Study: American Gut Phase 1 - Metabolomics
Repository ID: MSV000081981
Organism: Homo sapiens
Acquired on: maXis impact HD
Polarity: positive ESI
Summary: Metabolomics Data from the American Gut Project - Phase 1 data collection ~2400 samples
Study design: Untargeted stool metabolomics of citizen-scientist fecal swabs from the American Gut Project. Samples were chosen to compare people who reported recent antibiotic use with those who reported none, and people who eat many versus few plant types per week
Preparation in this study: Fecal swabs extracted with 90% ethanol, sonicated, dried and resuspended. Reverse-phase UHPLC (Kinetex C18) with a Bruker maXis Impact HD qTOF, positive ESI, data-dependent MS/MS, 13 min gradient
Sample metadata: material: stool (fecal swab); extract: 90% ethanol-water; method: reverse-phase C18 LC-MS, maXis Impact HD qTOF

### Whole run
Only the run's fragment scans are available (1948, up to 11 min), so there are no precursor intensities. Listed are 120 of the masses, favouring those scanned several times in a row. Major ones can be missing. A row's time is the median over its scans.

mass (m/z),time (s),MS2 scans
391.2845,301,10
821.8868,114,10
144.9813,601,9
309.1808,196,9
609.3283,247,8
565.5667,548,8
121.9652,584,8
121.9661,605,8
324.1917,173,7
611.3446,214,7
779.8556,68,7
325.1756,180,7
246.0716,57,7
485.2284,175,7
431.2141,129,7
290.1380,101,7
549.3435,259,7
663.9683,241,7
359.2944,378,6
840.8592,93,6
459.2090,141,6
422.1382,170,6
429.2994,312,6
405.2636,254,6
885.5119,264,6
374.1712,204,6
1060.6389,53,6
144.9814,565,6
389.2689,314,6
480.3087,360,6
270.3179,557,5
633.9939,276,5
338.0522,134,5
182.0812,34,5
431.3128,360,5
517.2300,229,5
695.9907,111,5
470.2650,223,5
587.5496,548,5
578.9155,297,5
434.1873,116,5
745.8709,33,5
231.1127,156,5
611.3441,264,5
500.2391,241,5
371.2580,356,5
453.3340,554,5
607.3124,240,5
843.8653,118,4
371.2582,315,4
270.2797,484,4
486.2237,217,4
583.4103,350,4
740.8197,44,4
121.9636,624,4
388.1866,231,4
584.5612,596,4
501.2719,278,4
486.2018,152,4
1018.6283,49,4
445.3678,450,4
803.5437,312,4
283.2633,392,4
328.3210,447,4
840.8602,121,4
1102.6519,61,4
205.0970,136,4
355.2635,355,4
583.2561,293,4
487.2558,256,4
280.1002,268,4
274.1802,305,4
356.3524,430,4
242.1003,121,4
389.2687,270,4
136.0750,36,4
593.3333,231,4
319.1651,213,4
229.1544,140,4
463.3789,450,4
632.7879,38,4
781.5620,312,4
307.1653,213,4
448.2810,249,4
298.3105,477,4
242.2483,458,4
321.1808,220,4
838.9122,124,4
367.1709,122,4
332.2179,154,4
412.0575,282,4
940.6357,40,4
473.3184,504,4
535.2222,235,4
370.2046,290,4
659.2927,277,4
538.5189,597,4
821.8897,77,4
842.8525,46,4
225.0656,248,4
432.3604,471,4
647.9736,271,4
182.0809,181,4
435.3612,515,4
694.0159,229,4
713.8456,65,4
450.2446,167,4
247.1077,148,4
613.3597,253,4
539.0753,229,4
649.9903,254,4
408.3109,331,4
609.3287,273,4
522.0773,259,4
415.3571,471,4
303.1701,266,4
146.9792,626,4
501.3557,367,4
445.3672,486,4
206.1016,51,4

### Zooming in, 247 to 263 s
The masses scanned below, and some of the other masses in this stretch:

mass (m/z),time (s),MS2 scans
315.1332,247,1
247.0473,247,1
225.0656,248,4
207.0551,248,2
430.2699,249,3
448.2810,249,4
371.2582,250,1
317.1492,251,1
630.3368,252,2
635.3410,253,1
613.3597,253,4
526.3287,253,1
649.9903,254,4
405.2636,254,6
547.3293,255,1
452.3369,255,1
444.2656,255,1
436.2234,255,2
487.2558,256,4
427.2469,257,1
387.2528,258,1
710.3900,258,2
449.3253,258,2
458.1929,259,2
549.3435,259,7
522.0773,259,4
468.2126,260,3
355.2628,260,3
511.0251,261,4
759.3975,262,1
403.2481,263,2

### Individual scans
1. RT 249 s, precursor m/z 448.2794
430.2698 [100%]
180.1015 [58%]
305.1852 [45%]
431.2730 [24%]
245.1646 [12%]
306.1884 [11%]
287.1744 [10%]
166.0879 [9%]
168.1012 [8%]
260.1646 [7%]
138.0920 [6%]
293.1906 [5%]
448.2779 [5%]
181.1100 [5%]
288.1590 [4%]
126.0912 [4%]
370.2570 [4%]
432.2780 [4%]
Ion formula C24H38N3O5+; adduct and structure open. Class: Tetrapyrroles and derivatives.
Peak assignments: m/z 168.1012 C9H14NO2+; m/z 180.1015 C10H14NO2+; m/z 245.1646 C15H21N2O+; m/z 260.1646 C16H22NO2+ loss of C8H16N2O3; m/z 287.1744 C17H23N2O2+ loss of C7H15NO3; m/z 288.1590 C17H22NO3+ loss of C7H16N2O2; m/z 293.1906 C21H25O+; m/z 305.1852 C17H25N2O3+ loss of C7H13NO2; m/z 430.2698 C24H36N3O4+ loss of H2O; m/z 448.2779 precursor

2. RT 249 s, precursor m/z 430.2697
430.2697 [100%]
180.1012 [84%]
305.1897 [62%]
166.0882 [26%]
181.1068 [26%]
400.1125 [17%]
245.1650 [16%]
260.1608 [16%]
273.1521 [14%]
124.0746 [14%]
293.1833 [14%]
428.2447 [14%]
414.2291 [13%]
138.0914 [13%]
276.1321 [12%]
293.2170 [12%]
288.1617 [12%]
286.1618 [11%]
Ion formula probably C24H36N3O4+. Another ion of the same compound would help confirm this.

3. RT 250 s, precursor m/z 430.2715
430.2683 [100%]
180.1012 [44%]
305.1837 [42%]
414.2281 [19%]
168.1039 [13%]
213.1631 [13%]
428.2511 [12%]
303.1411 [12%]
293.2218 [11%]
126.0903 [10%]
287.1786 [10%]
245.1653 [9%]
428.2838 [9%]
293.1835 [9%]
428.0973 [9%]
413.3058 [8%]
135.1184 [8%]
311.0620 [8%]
Ion formula probably C24H36N3O4+. Another ion of the same compound would help confirm this.

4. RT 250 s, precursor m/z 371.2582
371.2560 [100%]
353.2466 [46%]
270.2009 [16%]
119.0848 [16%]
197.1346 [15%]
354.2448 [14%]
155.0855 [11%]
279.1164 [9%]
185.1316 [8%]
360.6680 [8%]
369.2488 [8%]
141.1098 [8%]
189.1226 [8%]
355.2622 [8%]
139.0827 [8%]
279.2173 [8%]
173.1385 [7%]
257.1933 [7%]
Precursor loses H2O to 353.2466. By mass alone: 173.1385 C7H17N4O+, 155.0855 C12H11+, 119.0848 C9H11+. Formula: undetermined. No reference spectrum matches.

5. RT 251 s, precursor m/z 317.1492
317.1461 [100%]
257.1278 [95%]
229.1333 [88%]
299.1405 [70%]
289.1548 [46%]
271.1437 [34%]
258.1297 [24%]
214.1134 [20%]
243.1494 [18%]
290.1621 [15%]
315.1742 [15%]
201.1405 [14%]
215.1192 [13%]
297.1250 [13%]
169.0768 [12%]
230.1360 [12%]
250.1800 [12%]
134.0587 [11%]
Precursor loses CO to 289.1548, CH2O2 to 271.1437, C2H4O2 to 257.1278, C2H2O3 to 243.1494. Formula: undetermined. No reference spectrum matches.

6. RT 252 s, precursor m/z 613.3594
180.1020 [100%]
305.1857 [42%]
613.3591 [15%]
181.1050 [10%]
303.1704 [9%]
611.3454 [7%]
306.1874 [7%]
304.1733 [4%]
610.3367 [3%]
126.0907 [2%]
Ion C33H49N4O7+, likely [M+H]+ of C33H48N4O7; structure open. Class: Tetrapyrroles and derivatives.
Peak assignments: m/z 180.1020 C10H14NO2+; m/z 303.1704 C17H23N2O3+; m/z 305.1857 C17H25N2O3+; m/z 613.3591 precursor

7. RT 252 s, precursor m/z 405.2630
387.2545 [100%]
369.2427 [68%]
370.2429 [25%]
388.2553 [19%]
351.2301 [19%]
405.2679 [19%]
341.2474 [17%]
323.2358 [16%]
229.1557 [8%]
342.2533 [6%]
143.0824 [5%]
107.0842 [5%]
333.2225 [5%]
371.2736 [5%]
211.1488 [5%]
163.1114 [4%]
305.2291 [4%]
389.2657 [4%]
Ion formula C24H37O5+; adduct and structure open. This scan alone may not settle the call.

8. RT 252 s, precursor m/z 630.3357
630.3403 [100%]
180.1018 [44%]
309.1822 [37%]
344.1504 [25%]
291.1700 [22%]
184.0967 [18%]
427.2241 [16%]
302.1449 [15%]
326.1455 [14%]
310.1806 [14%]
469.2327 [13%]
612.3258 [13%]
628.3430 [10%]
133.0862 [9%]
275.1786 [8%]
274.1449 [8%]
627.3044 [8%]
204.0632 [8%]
Precursor loses H2O to 612.3258. By mass alone: 133.0862 C6H13O3+. Commonly read as 133.0862 (polyethylene glycol unit), though other structures fit. Formula: undetermined. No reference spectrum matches.

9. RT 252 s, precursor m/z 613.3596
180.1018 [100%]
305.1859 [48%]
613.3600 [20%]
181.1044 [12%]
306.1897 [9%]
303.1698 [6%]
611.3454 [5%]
Ion C33H49N4O7+, likely [M+H]+ of C33H48N4O7; structure open. Class: Tetrapyrroles and derivatives.
Peak assignments: m/z 180.1018 C10H14NO2+; m/z 303.1698 C17H23N2O3+; m/z 305.1859 C17H25N2O3+; m/z 613.3600 precursor

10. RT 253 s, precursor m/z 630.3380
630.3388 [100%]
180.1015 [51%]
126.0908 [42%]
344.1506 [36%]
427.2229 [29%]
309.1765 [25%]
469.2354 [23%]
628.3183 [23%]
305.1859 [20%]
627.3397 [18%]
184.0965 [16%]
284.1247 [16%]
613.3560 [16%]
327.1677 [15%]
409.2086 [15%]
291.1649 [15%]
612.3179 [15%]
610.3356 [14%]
Formula: undetermined. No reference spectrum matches.

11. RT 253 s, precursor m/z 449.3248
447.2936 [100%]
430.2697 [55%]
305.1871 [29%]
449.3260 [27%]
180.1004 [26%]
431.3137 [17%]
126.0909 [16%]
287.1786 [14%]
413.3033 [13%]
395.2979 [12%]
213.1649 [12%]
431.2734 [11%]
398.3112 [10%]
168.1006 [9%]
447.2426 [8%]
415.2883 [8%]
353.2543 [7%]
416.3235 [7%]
Ion formula probably C27H45O5+. This scan alone may not settle the call. Much of the strong signal is not assigned to this ion.

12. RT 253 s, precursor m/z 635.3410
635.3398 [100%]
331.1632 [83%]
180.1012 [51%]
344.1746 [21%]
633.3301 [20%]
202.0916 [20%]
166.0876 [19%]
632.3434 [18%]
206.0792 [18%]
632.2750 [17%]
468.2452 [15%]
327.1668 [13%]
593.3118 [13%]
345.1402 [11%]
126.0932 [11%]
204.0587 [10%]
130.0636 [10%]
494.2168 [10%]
Comes out with scan 6, and together they fit one molecule, C33H48N4O7, as [M+H]+ there and [M+Na]+ here. So this ion is probably C33H48N4NaO7+.
Peak assignments: m/z 180.1012 C10H14NO2+; m/z 204.0587 C4H11N3NaO5+; m/z 206.0792 C9H10N4O2+•; m/z 344.1746 C22H22N3O+; m/z 468.2452 C24H35N3NaO5+ loss of C9H13NO2; m/z 494.2168 C28H32NO7+; m/z 635.3398 precursor

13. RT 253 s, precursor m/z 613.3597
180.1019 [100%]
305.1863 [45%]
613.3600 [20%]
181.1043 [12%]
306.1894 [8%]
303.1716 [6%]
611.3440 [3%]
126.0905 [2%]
Ion C33H49N4O7+, likely [M+H]+ of C33H48N4O7; structure open.
Peak assignments: m/z 180.1019 C10H14NO2+; m/z 305.1863 C17H25N2O3+; m/z 613.3600 precursor

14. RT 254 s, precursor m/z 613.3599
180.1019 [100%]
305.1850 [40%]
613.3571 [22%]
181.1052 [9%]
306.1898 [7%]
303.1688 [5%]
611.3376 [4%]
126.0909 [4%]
Ion C33H49N4O7+, likely [M+H]+ of C33H48N4O7; structure open.
Peak assignments: m/z 180.1019 C10H14NO2+; m/z 303.1688 C17H23N2O3+; m/z 305.1850 C17H25N2O3+; m/z 613.3571 precursor

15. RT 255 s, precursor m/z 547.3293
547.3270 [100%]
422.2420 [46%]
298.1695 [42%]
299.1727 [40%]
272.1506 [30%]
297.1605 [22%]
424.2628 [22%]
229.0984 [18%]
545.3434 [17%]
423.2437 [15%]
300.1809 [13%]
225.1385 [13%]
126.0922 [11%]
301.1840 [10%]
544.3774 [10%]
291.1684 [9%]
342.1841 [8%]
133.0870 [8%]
Ion C32H43N4O4+, likely [M+H]+ of C32H42N4O4; structure open. This scan alone may not settle the call.
Peak assignments: m/z 225.1385 C15H17N2+; m/z 272.1506 C16H20N2O2+•; m/z 291.1684 C16H23N2O3+; m/z 298.1695 C23H22+•; m/z 342.1841 C24H24NO+; m/z 422.2420 C25H32N3O3+ loss of C7H11NO; m/z 424.2628 C30H34NO+ loss of C2H9N3O3; m/z 547.3270 precursor

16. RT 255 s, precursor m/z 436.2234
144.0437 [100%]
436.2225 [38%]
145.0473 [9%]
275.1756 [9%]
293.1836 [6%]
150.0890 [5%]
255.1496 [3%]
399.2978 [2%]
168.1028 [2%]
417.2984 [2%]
Ion formula probably C25H30N3O4+. This scan alone may not settle the call.
Peak assignments: m/z 144.0437 C9H6NO+; m/z 275.1756 C16H23N2O2+ loss of C9H7NO2; m/z 436.2225 precursor

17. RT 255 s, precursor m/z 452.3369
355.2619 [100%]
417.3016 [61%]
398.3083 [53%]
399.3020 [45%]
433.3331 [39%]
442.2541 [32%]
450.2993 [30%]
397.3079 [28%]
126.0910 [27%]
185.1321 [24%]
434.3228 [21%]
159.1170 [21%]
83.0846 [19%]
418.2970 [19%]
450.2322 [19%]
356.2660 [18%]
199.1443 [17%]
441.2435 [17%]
Ion formula C26H46NO5+; adduct and structure open.

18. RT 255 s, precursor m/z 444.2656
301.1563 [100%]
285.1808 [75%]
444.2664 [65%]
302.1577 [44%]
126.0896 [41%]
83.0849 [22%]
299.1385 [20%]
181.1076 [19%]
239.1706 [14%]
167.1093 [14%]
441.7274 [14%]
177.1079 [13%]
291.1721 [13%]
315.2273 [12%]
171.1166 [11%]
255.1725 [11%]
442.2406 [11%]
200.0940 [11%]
By mass alone: 171.1166 C13H15+, 83.0849 C6H11+. Formula: undetermined. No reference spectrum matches.

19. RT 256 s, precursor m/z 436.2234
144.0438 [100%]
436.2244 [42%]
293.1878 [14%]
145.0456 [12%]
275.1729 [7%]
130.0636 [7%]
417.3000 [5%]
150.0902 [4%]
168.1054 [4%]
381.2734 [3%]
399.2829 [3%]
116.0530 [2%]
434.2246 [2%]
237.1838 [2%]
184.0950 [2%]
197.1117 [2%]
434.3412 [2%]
Ion formula probably C25H30N3O4+. This scan alone may not settle the call.
Peak assignments: m/z 144.0438 C9H6NO+; m/z 436.2244 precursor

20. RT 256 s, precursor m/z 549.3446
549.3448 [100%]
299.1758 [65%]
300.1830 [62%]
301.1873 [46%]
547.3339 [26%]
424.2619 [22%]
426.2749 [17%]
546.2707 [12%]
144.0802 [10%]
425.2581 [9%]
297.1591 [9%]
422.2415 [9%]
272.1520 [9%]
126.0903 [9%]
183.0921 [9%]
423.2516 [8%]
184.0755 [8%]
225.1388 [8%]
By mass alone: 144.0802 C10H10N+. Formula: undetermined. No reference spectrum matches.

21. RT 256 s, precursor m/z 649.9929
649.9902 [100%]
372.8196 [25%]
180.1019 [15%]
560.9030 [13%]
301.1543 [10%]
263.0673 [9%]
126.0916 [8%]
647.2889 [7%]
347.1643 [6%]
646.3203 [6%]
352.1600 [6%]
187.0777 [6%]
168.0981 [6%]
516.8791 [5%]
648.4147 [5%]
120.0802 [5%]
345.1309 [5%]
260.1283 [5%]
By mass alone: 126.0916 C7H12NO+, 120.0802 C8H10N+. Commonly read as 120.0802 (phenylalanine immonium), though other structures fit. Formula: undetermined. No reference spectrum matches.

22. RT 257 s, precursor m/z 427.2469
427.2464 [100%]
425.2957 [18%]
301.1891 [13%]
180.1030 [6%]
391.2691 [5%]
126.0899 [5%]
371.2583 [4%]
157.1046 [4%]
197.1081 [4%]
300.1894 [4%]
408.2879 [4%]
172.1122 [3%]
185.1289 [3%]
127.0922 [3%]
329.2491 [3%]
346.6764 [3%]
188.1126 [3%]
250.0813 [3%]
Precursor loses HCl to 391.2691. By mass alone: 172.1122 C12H14N+. Formula: undetermined. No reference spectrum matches.

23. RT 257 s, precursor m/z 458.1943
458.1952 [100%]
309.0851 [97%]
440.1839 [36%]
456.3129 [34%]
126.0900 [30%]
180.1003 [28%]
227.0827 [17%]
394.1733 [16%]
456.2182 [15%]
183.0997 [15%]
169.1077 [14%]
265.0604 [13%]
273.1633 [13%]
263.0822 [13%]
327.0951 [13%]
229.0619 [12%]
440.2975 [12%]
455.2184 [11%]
Precursor loses H2O to 440.1839. By mass alone: 169.1077 C7H13N4O+. Formula: undetermined. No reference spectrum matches.

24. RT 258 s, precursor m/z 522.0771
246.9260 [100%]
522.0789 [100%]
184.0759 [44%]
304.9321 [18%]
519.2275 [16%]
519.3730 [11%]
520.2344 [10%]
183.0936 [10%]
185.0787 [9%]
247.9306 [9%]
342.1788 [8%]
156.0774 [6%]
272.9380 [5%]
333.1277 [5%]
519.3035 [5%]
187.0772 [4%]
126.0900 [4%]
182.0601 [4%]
Formula: undetermined. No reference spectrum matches.

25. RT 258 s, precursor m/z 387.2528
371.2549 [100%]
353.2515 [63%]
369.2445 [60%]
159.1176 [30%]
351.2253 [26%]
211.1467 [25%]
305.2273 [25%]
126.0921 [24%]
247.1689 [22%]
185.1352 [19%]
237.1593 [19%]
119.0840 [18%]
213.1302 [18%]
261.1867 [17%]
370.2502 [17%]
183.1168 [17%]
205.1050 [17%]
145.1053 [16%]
Ion formula C24H35O4+; adduct and structure open. Much of the strong signal is not assigned to this ion.

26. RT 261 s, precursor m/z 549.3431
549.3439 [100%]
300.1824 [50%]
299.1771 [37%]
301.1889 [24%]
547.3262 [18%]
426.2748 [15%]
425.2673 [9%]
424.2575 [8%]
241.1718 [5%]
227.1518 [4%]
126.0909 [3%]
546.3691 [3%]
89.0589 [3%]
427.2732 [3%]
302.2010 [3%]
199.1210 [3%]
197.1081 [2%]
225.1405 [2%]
By mass alone: 126.0909 C7H12NO+, 89.0589 C4H9O2+. Formula: undetermined. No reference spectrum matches.

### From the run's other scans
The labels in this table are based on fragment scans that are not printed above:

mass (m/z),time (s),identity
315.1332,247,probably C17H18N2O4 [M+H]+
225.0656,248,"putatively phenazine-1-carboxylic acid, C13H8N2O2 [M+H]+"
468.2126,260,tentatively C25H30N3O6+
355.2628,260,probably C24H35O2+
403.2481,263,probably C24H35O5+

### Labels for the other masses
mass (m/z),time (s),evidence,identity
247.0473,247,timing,probably [M+Na]+ of the molecule that gives 225.0656 (putatively phenazine-1-carboxylic acid)
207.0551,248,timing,probably [M+H-H2O]+ of the molecule that gives 225.0656 (putatively phenazine-1-carboxylic acid)
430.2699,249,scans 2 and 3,tentatively C24H36N3O4+
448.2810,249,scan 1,C24H38N3O5+
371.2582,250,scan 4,not assigned
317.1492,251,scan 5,not assigned
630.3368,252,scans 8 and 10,not assigned
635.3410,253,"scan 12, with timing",probably [M+Na]+ of the molecule that gives 613.3597 (C33H48N4O7)
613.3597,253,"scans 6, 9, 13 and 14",probably C33H48N4O7 [M+H]+
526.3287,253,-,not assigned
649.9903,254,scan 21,not assigned
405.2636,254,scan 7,probably C24H37O5+
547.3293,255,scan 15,probably C32H42N4O4 [M+H]+
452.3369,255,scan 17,probably C26H46NO5+
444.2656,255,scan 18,not assigned
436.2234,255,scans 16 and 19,tentatively C25H30N3O4+
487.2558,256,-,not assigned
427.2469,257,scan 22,not assigned
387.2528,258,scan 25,probably C24H35O4+ (the spectrum may be mixed)
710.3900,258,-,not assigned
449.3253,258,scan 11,tentatively C27H45O5+ (the spectrum may be mixed)
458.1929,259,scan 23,not assigned
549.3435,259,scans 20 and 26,not assigned
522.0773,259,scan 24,not assigned
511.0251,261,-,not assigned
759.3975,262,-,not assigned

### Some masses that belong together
- At 248 s, 3 masses probably come from one molecule, putatively phenazine-1-carboxylic acid (C13H8N2O2): 225.0656 [M+H]+, 247.0473 [M+Na]+ and 207.0551 [M+H-H2O]+.
- At 253 s, 2 masses probably come from one molecule, C33H48N4O7: 613.3597 [M+H]+ and 635.3410 [M+Na]+.